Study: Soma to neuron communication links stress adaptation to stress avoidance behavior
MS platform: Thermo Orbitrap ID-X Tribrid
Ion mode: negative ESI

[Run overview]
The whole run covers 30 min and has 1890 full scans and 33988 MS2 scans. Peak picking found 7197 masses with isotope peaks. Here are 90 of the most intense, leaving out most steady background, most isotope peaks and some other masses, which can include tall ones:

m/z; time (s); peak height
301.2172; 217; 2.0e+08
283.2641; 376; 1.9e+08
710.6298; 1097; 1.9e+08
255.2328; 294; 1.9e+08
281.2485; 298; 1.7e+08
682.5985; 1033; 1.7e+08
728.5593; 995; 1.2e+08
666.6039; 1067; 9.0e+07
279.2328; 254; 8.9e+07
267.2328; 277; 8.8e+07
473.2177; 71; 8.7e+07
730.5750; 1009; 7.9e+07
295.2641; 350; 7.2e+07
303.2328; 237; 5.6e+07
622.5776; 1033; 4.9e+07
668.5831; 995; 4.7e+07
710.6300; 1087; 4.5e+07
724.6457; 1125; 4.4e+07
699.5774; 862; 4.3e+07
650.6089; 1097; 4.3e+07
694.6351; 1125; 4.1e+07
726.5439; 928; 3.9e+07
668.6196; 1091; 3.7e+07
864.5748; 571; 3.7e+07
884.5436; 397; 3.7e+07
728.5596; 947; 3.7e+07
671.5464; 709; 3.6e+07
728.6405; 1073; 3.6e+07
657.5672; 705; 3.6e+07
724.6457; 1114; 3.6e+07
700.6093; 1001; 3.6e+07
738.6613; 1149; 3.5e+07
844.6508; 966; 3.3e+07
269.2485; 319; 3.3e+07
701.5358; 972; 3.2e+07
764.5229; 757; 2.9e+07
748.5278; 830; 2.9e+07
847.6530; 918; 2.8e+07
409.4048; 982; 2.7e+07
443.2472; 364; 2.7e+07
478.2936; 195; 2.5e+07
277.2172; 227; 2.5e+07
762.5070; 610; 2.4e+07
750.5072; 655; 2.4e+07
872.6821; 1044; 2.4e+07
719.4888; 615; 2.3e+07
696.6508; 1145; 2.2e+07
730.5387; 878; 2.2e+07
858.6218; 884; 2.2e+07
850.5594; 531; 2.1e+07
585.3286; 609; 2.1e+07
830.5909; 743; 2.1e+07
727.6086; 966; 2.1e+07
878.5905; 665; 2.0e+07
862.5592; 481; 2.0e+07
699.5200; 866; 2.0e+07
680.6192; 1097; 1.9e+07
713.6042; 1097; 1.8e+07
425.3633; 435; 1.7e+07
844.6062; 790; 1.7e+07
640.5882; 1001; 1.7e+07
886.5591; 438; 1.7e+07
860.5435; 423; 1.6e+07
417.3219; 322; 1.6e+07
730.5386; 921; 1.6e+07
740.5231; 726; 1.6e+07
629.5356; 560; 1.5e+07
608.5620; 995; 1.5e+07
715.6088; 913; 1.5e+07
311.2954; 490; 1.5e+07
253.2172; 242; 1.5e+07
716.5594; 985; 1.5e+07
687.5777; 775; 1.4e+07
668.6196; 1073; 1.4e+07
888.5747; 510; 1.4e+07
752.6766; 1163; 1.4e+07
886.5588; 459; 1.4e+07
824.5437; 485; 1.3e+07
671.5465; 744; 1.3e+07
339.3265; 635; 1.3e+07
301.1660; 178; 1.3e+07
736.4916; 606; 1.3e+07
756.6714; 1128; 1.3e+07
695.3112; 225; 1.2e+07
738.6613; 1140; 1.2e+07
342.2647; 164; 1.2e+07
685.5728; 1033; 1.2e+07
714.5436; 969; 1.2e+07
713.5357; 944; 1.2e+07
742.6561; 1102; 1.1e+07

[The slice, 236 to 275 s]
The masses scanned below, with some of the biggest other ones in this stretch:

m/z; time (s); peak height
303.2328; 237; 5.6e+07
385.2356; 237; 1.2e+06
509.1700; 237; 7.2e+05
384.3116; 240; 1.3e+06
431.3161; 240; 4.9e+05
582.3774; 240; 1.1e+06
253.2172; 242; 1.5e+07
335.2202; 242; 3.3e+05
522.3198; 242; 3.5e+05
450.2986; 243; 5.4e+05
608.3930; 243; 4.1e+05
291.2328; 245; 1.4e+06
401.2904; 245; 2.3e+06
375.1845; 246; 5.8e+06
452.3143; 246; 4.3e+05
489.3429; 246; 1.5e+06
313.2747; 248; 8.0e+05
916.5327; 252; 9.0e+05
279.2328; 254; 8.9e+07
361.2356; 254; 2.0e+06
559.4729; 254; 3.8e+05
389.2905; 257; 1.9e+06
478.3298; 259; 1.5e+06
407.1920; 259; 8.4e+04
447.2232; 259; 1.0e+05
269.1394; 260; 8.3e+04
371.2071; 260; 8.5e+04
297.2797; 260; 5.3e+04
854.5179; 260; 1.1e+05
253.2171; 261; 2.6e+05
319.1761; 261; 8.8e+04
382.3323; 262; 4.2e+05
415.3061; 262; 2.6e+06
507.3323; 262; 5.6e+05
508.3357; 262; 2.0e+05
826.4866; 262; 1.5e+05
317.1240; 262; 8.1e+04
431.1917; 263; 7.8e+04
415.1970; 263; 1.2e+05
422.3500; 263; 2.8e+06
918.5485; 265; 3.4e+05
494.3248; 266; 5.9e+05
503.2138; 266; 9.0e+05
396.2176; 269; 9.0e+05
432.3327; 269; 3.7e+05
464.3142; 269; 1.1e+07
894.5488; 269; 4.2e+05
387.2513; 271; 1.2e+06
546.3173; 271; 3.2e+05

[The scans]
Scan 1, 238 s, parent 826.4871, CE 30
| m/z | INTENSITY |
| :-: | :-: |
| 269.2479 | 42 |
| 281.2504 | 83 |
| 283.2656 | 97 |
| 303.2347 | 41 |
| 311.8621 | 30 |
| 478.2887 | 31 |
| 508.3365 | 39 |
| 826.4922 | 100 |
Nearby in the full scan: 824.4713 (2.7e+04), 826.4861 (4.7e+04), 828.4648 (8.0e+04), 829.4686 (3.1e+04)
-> Tentative composition C43H73NO12P-.

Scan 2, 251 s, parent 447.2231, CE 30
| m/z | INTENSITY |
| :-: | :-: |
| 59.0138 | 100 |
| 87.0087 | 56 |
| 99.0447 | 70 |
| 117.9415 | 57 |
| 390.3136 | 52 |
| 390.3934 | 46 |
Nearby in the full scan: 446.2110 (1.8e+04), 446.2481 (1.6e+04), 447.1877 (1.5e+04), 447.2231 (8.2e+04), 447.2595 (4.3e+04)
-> Tentative composition C21H35O10-. (p = 0.65).
Peak assignments:
- m/z 59.0138 C2H3O2-
- m/z 87.0087 C3H3O3-
- m/z 99.0447 C5H7O2-

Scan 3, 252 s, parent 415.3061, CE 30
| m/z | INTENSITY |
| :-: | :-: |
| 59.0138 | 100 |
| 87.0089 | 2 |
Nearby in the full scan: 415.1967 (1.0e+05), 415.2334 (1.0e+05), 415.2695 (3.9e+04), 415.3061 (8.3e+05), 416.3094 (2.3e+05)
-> Ion formula C23H43O6-; adduct and structure open. (p = 0.91).
Peak assignments:
- m/z 59.0138 C2H3O2-

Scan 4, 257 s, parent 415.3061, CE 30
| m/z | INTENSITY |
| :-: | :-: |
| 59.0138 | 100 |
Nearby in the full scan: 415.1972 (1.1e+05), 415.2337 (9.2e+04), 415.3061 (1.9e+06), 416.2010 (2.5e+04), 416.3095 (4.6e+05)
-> Ion formula C23H43O6-; adduct and structure open. (p = 0.97).
Peak assignments:
- m/z 59.0138 C2H3O2-

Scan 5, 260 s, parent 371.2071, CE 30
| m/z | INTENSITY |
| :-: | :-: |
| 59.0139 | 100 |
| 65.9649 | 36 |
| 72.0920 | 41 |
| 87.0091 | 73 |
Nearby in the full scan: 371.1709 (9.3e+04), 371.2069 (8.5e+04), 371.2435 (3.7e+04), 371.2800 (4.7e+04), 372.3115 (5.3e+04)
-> Ion formula C19H31O7-; adduct and structure open. (p = 0.94).
Peak assignments:
- m/z 59.0139 C2H3O2-
- m/z 87.0091 C3H3O3-

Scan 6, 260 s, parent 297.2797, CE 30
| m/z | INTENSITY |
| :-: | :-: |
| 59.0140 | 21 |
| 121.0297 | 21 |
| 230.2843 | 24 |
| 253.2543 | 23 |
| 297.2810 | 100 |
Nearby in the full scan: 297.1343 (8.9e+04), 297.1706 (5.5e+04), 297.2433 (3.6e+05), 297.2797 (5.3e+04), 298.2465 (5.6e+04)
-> Tentative composition C19H37O2-. The spectrum may be mixed.

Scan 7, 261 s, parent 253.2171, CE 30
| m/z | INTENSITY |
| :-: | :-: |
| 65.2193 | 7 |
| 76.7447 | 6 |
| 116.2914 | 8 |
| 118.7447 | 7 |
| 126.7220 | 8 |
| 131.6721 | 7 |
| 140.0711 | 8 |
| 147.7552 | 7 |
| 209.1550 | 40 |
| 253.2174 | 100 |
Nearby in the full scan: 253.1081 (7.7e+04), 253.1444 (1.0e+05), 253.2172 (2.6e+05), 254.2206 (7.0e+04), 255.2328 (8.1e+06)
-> Ion formula C16H29O2-; adduct and structure open. This scan alone may not settle the call.

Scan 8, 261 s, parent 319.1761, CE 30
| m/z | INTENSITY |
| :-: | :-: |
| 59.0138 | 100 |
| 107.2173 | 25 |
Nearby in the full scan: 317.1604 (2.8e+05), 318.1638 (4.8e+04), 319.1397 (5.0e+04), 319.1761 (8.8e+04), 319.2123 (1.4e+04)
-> Ion formula C15H27O7-; adduct and structure open. This scan alone may not settle the call. (p = 0.96).
Peak assignments:
- m/z 59.0138 C2H3O2-

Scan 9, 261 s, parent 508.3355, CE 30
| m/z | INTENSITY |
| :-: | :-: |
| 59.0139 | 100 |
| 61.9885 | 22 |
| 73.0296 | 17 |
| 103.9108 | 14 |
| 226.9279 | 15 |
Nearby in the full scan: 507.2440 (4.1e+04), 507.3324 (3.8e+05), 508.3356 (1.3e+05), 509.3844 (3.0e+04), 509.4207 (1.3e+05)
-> Tentative composition C29H47O7-. What was isolated is the M+1 isotope of that ion. (p = 0.76)

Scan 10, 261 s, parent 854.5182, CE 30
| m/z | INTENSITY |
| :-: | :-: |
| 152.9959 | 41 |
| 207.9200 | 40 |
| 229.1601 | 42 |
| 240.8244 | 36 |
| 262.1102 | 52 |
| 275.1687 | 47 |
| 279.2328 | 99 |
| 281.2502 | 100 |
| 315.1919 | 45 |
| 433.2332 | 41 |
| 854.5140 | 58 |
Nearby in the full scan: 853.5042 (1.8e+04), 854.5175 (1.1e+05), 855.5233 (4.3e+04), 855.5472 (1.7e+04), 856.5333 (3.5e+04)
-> Tentative composition C45H77NO12P-.

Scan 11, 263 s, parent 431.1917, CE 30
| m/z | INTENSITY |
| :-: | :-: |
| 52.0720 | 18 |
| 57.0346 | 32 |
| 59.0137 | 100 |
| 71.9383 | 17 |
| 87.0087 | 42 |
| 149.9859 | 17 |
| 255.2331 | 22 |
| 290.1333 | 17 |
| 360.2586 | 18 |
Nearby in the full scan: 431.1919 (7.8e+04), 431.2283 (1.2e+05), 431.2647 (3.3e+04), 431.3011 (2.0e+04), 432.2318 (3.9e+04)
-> Tentative composition C20H31O10-. (p = 0.73) The spectrum may be mixed.
Peak assignments:
- m/z 57.0346 C3H5O-
- m/z 59.0137 C2H3O2-
- m/z 87.0087 C3H3O3-

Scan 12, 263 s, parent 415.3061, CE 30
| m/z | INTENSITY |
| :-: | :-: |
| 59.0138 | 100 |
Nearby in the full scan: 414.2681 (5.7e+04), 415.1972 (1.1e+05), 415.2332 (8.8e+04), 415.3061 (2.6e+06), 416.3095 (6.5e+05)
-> Ion formula C23H43O6-; adduct and structure open. (p = 0.99).
Peak assignments:
- m/z 59.0138 C2H3O2-

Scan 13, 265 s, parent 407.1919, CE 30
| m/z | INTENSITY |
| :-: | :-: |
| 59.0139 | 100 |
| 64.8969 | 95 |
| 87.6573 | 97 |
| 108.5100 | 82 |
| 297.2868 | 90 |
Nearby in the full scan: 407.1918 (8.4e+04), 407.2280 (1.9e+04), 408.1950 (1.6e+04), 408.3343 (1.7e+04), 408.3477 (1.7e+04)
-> Ion formula C18H31O10-; adduct and structure open. Some main peaks are unassigned, so the spectrum may be mixed.

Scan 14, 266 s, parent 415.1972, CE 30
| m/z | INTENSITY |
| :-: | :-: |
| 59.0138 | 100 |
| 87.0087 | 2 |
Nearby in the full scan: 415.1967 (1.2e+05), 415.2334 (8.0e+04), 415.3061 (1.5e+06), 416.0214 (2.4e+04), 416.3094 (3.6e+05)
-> Ion formula C20H31O9-; adduct and structure open. (p = 0.94) The spectrum may be mixed.
Peak assignments:
- m/z 59.0138 C2H3O2-

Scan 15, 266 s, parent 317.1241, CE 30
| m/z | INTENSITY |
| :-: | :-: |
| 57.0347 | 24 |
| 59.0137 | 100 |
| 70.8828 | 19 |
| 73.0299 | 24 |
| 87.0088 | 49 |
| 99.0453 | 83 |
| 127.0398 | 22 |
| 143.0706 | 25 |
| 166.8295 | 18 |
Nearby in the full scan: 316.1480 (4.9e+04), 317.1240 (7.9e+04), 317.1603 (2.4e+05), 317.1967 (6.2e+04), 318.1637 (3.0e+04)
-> Tentative composition C14H21O8-. (p = 0.57) The spectrum may be mixed.
Peak assignments:
- m/z 57.0347 C3H5O-
- m/z 59.0137 C2H3O2-
- m/z 73.0299 C3H5O2-
- m/z 87.0088 C3H3O3-
- m/z 99.0453 C5H7O2-
- m/z 127.0398 C6H7O3-
- m/z 143.0706 C7H11O3-

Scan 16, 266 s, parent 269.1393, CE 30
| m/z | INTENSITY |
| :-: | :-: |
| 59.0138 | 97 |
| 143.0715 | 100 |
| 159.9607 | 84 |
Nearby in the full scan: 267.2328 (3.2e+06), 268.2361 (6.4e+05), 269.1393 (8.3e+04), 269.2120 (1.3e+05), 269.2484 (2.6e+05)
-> Tentative composition C14H21O5-. (p = 0.73) The spectrum may be mixed.
Peak assignments:
- m/z 59.0138 C2H3O2-
- m/z 143.0715 C7H11O3-

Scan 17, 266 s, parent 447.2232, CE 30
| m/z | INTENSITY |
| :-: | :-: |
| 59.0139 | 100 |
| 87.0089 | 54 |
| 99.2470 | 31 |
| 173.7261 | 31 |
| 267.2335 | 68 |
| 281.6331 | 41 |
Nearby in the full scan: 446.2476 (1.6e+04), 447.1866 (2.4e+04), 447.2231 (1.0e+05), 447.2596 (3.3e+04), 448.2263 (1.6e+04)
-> Ion formula C21H35O10-; adduct and structure open. This scan alone may not settle the call. (p = 0.95).
Peak assignments:
- m/z 59.0139 C2H3O2-
- m/z 87.0089 C3H3O3-
- m/z 267.2335 C17H31O2-

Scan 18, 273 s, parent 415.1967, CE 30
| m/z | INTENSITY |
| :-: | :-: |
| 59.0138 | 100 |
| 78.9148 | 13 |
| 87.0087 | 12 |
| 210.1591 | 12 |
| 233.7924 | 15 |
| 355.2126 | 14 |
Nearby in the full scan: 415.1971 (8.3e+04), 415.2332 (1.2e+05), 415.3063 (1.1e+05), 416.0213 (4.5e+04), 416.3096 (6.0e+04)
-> Ion formula C20H31O9-; adduct and structure open. This scan alone may not settle the call. (p = 0.94) The spectrum may be mixed.
Peak assignments:
- m/z 59.0138 C2H3O2-
- m/z 87.0087 C3H3O3-

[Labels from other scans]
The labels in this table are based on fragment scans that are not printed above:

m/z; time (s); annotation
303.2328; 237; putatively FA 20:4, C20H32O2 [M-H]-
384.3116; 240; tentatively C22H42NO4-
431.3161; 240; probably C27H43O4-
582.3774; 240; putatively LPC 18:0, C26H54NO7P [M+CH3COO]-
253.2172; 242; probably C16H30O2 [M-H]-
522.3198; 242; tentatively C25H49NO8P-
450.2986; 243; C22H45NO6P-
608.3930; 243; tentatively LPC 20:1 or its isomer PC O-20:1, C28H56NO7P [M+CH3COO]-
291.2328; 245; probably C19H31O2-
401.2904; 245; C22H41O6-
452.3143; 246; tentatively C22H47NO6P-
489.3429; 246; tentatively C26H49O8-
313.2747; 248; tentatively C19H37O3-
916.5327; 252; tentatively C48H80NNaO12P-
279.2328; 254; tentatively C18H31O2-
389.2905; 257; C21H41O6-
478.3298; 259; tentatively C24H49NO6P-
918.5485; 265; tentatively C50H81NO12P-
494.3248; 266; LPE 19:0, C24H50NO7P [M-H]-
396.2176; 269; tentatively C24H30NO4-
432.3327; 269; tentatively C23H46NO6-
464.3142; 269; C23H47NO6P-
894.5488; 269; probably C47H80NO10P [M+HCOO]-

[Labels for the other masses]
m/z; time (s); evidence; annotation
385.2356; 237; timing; probably [M-H+CH3COONa]- of the molecule that gives 303.2328 (putatively FA 20:4)
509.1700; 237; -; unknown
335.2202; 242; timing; probably [M-H+CH3COONa]- of the molecule that gives 253.2172 (C16H30O2)
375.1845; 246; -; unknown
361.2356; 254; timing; probably [M-H+CH3COONa]- of the molecule that gives 279.2328 (tentatively C18H32O2)
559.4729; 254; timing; probably [2M-H]- of the molecule that gives 279.2328 (tentatively C18H32O2)
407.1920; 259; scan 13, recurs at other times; probably C18H31O10- (the spectrum may be mixed) (perhaps background, or a peak's tail)
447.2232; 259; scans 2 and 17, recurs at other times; tentatively C21H35O10- (perhaps background, or a peak's tail)
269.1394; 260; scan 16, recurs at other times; tentatively C14H21O5- (the spectrum may be mixed) (perhaps background, or a peak's tail)
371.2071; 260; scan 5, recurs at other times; C19H31O7- (perhaps background, or a peak's tail)
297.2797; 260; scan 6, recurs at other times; tentatively C19H37O2- (the spectrum may be mixed) (perhaps background, or a peak's tail)
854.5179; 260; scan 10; tentatively C45H77NO12P-
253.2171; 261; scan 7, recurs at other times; probably C16H29O2- (perhaps background, or a peak's tail)
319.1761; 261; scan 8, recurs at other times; probably C15H27O7- (perhaps background, or a peak's tail)
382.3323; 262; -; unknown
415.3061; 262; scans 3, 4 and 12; C23H43O6-
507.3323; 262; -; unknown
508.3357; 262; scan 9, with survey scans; probably an isotope peak of 507.3323
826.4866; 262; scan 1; tentatively C43H73NO12P-
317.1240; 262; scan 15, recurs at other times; tentatively C14H21O8- (the spectrum may be mixed) (perhaps background, or a peak's tail)
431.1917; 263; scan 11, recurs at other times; tentatively C20H31O10- (the spectrum may be mixed) (perhaps background, or a peak's tail)
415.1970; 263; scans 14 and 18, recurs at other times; C20H31O9- (the spectrum may be mixed) (perhaps background, or a peak's tail)
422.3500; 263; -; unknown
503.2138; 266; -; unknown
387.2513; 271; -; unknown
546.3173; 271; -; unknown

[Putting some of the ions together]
- At 237 s, 2 masses probably come from one molecule, putatively FA 20:4 (C20H32O2): 303.2328 [M-H]- and 385.2356 [M-H+CH3COONa]-.
- At 242 s, 2 masses probably come from one molecule, C16H30O2: 253.2172 [M-H]- and 335.2202 [M-H+CH3COONa]-.
- At 254 s, 3 masses probably come from one molecule, C18H32O2: 279.2328 [M-H]-, 361.2356 [M-H+CH3COONa]- and 559.4729 [2M-H]-.